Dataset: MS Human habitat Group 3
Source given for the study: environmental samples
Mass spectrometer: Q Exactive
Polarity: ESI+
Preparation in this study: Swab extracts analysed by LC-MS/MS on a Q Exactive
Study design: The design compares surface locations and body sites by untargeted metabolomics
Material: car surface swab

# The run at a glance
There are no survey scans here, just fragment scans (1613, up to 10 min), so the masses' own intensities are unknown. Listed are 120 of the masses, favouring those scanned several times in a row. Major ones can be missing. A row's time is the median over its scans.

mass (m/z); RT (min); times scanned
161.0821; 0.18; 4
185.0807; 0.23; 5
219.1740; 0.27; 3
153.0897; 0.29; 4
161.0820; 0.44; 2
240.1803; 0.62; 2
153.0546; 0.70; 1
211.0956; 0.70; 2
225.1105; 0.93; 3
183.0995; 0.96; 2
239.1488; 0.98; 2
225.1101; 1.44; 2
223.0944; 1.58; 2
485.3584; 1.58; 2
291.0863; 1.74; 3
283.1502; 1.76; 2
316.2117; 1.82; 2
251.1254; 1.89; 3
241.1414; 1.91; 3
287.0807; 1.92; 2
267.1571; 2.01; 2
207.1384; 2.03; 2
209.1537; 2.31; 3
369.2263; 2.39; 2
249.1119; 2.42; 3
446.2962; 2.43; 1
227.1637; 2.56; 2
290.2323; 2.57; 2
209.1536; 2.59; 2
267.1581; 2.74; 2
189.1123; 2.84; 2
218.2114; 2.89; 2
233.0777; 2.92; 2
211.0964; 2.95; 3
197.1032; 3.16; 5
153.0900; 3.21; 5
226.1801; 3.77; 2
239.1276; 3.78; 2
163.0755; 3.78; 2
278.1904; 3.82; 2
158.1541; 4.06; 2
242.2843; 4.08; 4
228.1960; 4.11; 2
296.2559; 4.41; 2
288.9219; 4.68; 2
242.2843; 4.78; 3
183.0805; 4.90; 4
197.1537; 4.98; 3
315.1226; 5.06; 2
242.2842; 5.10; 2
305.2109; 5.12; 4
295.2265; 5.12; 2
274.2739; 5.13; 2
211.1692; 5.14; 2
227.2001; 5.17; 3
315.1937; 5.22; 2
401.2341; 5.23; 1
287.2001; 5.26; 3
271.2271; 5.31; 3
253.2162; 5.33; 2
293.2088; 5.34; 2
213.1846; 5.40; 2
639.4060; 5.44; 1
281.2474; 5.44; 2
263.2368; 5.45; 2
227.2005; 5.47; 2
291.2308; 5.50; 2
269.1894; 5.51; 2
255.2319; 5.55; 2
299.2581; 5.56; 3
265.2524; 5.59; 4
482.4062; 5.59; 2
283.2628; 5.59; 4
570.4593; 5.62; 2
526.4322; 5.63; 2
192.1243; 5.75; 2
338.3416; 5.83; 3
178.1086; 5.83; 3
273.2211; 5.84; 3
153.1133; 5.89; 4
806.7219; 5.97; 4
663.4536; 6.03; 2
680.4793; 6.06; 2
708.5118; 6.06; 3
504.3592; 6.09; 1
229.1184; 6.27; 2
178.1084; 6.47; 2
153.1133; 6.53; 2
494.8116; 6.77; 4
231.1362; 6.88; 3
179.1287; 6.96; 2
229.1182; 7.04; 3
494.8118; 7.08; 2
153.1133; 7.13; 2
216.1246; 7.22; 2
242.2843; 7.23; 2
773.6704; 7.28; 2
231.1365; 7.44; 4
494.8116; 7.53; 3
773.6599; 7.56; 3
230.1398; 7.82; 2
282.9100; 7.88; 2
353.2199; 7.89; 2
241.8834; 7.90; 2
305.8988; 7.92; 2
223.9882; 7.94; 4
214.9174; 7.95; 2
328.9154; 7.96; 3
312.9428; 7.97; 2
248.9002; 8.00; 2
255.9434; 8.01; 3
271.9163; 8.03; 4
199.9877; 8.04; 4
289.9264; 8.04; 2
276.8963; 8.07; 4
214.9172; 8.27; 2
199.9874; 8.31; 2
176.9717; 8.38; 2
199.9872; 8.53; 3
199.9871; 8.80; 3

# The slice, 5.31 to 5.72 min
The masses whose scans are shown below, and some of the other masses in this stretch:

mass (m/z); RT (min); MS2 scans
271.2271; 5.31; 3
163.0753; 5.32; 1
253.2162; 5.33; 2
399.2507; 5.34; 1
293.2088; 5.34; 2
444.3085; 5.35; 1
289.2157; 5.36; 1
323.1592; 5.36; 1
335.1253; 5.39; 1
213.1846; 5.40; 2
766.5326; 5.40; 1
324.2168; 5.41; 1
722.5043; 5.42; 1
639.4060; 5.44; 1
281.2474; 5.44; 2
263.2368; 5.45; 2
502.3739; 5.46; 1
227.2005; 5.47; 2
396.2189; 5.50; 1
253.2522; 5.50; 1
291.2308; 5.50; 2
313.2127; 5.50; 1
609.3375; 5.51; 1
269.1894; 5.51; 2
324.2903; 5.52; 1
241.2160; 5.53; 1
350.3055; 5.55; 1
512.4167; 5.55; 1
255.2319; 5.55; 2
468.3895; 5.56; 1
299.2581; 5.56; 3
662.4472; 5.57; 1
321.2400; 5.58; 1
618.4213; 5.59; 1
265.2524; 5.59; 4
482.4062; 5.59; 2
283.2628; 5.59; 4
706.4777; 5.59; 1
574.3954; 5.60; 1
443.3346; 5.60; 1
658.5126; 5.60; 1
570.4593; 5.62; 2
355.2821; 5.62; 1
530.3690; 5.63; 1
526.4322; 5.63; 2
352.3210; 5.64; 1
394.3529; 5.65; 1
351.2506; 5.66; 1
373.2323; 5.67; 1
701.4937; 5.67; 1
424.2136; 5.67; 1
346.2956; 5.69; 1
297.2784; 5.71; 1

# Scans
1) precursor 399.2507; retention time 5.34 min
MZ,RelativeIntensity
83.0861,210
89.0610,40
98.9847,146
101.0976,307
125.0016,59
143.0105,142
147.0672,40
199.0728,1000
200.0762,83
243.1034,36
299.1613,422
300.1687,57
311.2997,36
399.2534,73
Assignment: Assigned product ions: 199.0728 C6H16O5P+, 83.0861 C6H11+. Likely Tri(butoxyethyl)phosphate, CCCCOCCOP(=O)(OCCOCCCC)OCCOCCCC (C18H39O7P, [M+H]+). Likely class: Organic phosphoric acids and derivatives.
Candidates for C18H39O7P [M+H]+, with the chance of each: 0.89 Tri(butoxyethyl)phosphate, CCCCOCCOP(=O)(OCCOCCCC)OCCOCCCC | 0.11 other

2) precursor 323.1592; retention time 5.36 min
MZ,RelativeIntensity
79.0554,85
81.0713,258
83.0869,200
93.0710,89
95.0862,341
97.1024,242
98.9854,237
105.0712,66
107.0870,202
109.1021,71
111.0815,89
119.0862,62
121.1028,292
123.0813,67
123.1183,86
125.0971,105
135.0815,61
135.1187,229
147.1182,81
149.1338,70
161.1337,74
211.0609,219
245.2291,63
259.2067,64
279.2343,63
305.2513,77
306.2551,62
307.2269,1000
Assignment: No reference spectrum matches. No formula scored well. Small ions: 123.0813 C8H11O+, 119.0862 C9H11+, 109.1021 C8H13+, 95.0862 C7H11+.

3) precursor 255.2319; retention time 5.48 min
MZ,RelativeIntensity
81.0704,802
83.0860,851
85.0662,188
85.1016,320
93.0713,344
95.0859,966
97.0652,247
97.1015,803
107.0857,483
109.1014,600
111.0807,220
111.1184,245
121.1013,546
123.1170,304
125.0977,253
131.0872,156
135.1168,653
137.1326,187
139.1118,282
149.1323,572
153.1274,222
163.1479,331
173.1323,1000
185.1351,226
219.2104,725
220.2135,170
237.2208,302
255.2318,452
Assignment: Ion formula C16H31O2+; adduct and structure open.

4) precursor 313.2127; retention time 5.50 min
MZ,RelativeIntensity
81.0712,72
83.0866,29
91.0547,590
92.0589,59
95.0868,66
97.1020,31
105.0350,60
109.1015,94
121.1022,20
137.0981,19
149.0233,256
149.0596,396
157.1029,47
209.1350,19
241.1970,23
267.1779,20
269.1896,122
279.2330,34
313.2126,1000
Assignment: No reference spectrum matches. No formula scored well. Small ions: 109.1015 C8H13+, 97.1020 C7H13+, 91.0547 C7H7+.

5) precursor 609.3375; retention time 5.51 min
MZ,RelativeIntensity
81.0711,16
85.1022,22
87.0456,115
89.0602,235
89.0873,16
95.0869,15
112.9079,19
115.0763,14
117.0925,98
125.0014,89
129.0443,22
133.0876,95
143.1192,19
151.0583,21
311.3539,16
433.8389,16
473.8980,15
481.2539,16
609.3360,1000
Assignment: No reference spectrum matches. No formula scored well. Small ions: 115.0763 C6H11O2+, 89.0602 C4H9O2+.

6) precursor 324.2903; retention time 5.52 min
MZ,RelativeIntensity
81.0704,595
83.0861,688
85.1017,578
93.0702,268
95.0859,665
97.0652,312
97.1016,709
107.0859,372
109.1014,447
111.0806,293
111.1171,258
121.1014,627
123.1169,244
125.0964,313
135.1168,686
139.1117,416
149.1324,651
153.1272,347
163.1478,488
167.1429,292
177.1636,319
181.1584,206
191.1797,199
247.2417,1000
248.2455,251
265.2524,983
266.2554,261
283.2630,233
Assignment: Tentative composition C20H38NO2+.

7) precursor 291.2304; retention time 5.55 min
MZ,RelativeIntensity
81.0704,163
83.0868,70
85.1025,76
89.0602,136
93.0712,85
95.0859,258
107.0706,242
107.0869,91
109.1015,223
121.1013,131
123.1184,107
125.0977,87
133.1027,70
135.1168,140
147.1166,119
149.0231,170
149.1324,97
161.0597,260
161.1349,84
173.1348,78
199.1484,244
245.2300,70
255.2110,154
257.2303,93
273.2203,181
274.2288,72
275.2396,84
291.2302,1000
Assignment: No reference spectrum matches. No formula scored well. Precursor loses H2O to 273.2203, 2 H2O to 255.2110. Small ions: 135.1168 C10H15+, 109.1015 C8H13+, 95.0859 C7H11+, 89.0602 C4H9O2+, 81.0704 C6H9+.

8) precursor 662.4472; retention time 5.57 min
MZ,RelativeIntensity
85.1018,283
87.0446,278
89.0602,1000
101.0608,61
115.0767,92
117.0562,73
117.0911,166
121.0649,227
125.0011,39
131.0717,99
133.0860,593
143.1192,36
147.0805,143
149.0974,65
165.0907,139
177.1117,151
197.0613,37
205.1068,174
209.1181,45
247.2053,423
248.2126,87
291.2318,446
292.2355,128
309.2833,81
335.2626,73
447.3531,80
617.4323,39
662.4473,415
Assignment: Tentatively CCCCCCCCCc1ccc(OCCOCCOCCOCCOCCOCCOCCOCCOCCC(=O)O)cc1 (C34H60O11, [M+NH4]+).
Candidates for C34H60O11 [M+NH4]+, with the chance of each: 0.56 CCCCCCCCCc1ccc(OCCOCCOCCOCCOCCOCCOCCOCCOCCC(=O)O)cc1 | 0.05 CCCCCCCCCc1ccc(OCCOCCOCCOCCOCCOCCOCCOCCOCC(=O)OC)cc1 | 0.03 CCCCCCCCc1ccc(OCCOCCOCCOCCOCCOCCOCCOCCOCCOCC=O)cc1 | 0.36 other

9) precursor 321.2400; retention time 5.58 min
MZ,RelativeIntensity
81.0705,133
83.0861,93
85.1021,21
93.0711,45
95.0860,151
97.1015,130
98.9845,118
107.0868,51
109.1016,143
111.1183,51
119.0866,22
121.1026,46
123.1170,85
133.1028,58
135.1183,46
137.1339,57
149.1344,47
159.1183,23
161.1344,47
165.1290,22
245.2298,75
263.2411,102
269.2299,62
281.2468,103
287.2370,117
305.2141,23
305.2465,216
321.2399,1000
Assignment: Assigned ions: 123.1170 C9H15+, 109.1016 C8H13+, 97.1015 C7H13+, 95.0860 C7H11+, 83.0861 C6H11+, 81.0705 C6H9+. Ion C18H34NaO3+, likely [M+Na]+ of C18H34O3; structure open.

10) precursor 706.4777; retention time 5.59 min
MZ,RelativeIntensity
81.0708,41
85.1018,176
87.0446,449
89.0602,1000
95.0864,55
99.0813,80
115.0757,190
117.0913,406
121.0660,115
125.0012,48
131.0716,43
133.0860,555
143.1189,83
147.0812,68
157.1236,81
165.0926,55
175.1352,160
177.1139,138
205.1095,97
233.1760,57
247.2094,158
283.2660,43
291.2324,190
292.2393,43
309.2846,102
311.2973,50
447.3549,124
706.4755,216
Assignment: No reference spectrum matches. No formula scored well. Small ions: 133.0860 C6H13O3+, 117.0913 C6H13O2+, 115.0757 C6H11O2+, 89.0602 C4H9O2+, 87.0446 C4H7O2+.

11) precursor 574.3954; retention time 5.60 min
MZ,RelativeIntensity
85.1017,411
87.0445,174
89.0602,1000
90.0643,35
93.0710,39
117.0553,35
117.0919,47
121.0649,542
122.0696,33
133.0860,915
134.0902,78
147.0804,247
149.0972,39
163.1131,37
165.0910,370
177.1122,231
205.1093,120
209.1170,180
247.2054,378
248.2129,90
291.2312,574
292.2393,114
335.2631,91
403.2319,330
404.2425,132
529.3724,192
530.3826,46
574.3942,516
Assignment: Tentatively CCCCCCCCCc1ccc(OCCOCCOCCOCCOCCOCCOCCC(=O)O)cc1 or a related isomer (C30H52O9, [M+NH4]+).
Candidates for C30H52O9 [M+NH4]+, with the chance of each: 0.29 CCCCCCCCCc1ccc(OCCOCCOCCOCCOCCOCCOCCC(=O)O)cc1 | 0.04 CCCCCCCCCc1ccc(OCCOCCOCCOCCOCCOCCOCCOC=O)cc1 (in silico) | 0.67 other

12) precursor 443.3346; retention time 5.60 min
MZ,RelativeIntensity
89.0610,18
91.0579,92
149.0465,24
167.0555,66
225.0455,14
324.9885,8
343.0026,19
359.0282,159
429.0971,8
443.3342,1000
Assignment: Ion formula C23H48NaO6+; adduct and structure open. This ion alone may not settle the call.

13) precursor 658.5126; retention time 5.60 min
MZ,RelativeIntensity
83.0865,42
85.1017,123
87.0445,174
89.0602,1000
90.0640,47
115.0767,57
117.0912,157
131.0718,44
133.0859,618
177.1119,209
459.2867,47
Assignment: Assigned product ions: 177.1119 C8H17O4+, 133.0859 C6H13O3+, 89.0602 C4H9O2+. Tentatively C13-Alcohol-10-ethoxylate, CCCCCCCCCCCCCOCCOCCOCCOCCOCCOCCOCCOCCOCCOCCO or a related isomer (C33H68O11, [M+NH4]+). Likely class: Organooxygen compounds.
Candidates for C33H68O11 [M+NH4]+, with the chance of each: 0.41 C13-Alcohol-10-ethoxylate, CCCCCCCCCCCCCOCCOCCOCCOCCOCCOCCOCCOCCOCCOCCO | 0.05 CC(C)CCCCCCCCCCOCCOCCOCCOCCOCCOCCOCCOCCOCCOCCO | 0.54 other

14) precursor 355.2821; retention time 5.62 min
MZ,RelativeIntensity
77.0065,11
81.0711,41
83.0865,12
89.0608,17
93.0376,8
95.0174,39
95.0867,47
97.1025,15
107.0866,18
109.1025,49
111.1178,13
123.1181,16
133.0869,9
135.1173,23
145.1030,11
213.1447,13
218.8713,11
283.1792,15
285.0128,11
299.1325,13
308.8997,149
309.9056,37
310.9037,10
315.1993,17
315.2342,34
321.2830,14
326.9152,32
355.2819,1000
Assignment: Tentative composition C19H40NaO4+. This ion alone may not settle the call.

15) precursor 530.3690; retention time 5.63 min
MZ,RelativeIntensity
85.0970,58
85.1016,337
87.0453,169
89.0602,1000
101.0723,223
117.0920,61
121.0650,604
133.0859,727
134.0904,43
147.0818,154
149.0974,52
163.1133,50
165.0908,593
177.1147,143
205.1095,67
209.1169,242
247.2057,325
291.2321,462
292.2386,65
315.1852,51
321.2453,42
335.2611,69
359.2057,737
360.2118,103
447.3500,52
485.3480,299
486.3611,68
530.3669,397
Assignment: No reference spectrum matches. No formula scored well. Precursor loses CH3NO to 485.3480. Small ions: 121.0650 C8H9O+, 117.0920 C6H13O2+, 89.0602 C4H9O2+, 85.1016 C6H13+.

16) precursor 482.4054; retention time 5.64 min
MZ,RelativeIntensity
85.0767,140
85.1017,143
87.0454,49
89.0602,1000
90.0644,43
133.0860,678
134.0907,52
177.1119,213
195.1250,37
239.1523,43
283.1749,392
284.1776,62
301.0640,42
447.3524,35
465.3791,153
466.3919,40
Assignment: Ion C25H56NO7+, likely [M+NH4]+ of C25H52O7; structure open.
Candidates for C25H52O7 [M+NH4]+, with the chance of each: 0.27 CCCCCCCCCCCCCOCCOCCOCCOCCOCCOCCO | 0.08 CCCCCCCCCCCC(C)OCCOCCOCCOCCOCCOCCO (in silico) | 0.65 other

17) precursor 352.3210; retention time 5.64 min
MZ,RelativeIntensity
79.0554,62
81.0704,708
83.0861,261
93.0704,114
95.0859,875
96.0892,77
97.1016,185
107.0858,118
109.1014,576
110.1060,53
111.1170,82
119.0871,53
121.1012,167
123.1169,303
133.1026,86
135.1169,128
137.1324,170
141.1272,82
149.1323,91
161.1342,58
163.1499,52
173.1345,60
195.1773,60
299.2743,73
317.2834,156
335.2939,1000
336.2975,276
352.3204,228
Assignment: Assigned product ions: 95.0859 C7H11+, 81.0704 C6H9+. Ion formula C22H42NO2+; adduct and structure open.

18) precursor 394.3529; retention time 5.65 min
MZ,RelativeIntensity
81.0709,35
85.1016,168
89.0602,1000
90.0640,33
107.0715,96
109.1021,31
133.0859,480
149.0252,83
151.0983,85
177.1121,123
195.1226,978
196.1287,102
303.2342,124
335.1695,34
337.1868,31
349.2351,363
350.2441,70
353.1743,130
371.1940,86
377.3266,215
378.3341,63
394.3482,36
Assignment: Ion C21H48NO5+, likely [M+NH4]+ of C21H44O5; structure open. Likely class: Organooxygen compounds. A better scan would help confirm this.
Candidates for C21H44O5 [M+NH4]+, with the chance of each: 0.17 2-[2-[2-(2-tridecoxyethoxy)ethoxy]ethoxy]ethanol, CCCCCCCCCCCCCOCCOCCOCCOCCO | 0.83 other

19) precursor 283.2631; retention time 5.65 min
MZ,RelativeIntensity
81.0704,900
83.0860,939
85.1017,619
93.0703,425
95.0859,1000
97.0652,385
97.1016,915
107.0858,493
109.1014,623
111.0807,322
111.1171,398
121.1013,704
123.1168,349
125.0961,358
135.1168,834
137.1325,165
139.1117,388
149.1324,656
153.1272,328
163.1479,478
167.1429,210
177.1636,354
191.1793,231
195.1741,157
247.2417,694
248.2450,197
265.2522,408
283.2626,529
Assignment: Tentative: FA 18:1 (C18H34O2, [M+H]+). (fatty acid)

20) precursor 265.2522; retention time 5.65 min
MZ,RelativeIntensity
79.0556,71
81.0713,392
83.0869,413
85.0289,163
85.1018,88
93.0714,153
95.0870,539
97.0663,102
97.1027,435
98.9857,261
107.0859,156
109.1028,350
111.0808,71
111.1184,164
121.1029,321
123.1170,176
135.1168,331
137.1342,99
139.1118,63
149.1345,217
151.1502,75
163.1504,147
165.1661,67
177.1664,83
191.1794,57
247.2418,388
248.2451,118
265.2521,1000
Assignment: Elutes with scan 19, and together they fit one molecule, C18H34O2, as [M+H]+ there and [M+H-H2O]+ here. The ion is then C18H33O+.

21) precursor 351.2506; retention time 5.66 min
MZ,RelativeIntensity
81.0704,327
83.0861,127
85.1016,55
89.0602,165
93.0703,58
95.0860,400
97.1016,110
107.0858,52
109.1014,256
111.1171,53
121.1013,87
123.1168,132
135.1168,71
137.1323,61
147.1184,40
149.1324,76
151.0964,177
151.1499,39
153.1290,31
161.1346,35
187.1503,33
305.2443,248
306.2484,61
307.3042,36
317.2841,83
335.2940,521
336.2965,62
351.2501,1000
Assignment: Ion C19H36NaO4+, likely [M+Na]+ of C19H36O4; structure open.

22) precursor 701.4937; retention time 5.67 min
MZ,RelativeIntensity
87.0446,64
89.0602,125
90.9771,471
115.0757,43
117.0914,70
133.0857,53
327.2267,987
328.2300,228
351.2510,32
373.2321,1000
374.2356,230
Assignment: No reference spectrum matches. No formula scored well. Small ions: 117.0914 C6H13O2+, 89.0602 C4H9O2+, 87.0446 C4H7O2+.

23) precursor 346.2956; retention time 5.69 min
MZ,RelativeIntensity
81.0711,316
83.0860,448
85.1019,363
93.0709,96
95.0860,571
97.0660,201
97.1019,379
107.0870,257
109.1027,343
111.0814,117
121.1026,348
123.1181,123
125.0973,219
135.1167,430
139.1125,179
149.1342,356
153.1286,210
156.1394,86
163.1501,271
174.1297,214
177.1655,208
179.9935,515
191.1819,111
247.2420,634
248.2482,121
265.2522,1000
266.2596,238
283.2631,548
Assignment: Elutes with scan 21, and together they fit one molecule, C19H36O4, as [M+Na]+ there and [M+NH4]+ here. That would make the ion C19H40NO4+.

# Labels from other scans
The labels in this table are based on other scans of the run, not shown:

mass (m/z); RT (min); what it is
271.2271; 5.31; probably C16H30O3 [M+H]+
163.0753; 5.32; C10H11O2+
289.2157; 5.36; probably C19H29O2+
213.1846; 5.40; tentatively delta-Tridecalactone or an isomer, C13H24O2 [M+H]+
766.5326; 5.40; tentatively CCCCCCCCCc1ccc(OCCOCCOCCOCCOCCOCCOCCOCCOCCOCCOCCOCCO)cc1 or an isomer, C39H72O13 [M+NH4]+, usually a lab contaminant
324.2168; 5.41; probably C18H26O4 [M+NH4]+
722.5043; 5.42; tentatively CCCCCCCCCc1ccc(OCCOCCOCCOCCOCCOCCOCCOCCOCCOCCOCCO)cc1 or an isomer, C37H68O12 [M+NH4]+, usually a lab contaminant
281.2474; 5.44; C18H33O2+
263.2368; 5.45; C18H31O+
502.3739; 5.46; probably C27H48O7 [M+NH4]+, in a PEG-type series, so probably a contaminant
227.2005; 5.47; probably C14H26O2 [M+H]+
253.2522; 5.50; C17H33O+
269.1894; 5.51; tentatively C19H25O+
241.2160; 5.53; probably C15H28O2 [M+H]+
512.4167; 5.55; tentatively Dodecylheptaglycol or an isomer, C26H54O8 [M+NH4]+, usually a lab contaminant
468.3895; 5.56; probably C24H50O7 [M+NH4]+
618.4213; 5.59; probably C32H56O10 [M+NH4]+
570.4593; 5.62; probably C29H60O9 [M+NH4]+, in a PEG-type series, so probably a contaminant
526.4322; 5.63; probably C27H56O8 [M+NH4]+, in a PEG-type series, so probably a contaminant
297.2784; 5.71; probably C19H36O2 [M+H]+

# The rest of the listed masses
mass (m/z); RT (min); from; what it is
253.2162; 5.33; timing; probably [M+H-H2O]+ of the molecule that gives 271.2271 (C16H30O3)
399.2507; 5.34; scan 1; likely Tri(butoxyethyl)phosphate, C18H39O7P [M+H]+, usually a lab contaminant
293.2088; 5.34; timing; probably [M+Na]+ of the molecule that gives 271.2271 (C16H30O3)
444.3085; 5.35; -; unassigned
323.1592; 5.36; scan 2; unassigned
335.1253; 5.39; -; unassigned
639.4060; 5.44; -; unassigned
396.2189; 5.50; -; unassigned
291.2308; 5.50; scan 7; unassigned
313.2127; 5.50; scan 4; unassigned
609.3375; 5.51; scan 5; unassigned
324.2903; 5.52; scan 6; tentatively C20H38NO2+
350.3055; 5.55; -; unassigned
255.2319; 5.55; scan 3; C16H31O2+
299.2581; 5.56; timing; probably [M+H]+ of the molecule that gives 321.2400 (C18H34O3)
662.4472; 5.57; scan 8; tentatively CCCCCCCCCc1ccc(OCCOCCOCCOCCOCCOCCOCCOCCOCCC(=O)O)cc1, C34H60O11 [M+NH4]+, usually a lab contaminant
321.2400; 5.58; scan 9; probably C18H34O3 [M+Na]+
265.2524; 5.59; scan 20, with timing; probably [M+H-H2O]+ of the molecule that gives 283.2628 (tentatively FA 18:1 or an isomer)
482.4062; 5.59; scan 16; probably C25H52O7 [M+NH4]+, in a PEG-type series, so probably a contaminant
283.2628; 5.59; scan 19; tentatively FA 18:1 or an isomer, C18H34O2 [M+H]+
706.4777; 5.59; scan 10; unassigned
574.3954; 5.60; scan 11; tentatively CCCCCCCCCc1ccc(OCCOCCOCCOCCOCCOCCOCCC(=O)O)cc1 or an isomer, C30H52O9 [M+NH4]+, usually a lab contaminant
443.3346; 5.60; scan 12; probably C23H48NaO6+
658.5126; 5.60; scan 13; tentatively C13-Alcohol-10-ethoxylate or an isomer, C33H68O11 [M+NH4]+, usually a lab contaminant
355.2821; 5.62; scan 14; tentatively C19H40NaO4+
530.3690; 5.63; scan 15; unassigned
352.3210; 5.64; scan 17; C22H42NO2+
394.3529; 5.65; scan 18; probably C21H44O5 [M+NH4]+, in a PEG-type series, so probably a contaminant
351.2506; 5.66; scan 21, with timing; probably [M+Na]+ of the molecule that gives 346.2956 (C19H36O4)
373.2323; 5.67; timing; probably [M+2Na-H]+ of the molecule that gives 346.2956 (C19H36O4)
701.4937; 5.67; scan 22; unassigned
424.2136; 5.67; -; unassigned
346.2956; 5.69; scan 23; probably C19H36O4 [M+NH4]+

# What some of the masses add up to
- At 5.31 min, 3 masses probably come from one molecule, C16H30O3: 271.2271 [M+H]+, 293.2088 [M+Na]+ and 253.2162 [M+H-H2O]+.
- At 5.58 min, 2 masses probably come from one molecule, C18H34O3: 321.2400 [M+Na]+ and 299.2581 [M+H]+.
- At 5.59 min, 2 masses probably come from one molecule, tentatively FA 18:1 or an isomer (C18H34O2): 283.2628 [M+H]+ and 265.2524 [M+H-H2O]+.
- At 5.69 min, 3 masses probably come from one molecule, C19H36O4: 346.2956 [M+NH4]+, 351.2506 [M+Na]+ and 373.2323 [M+2Na-H]+.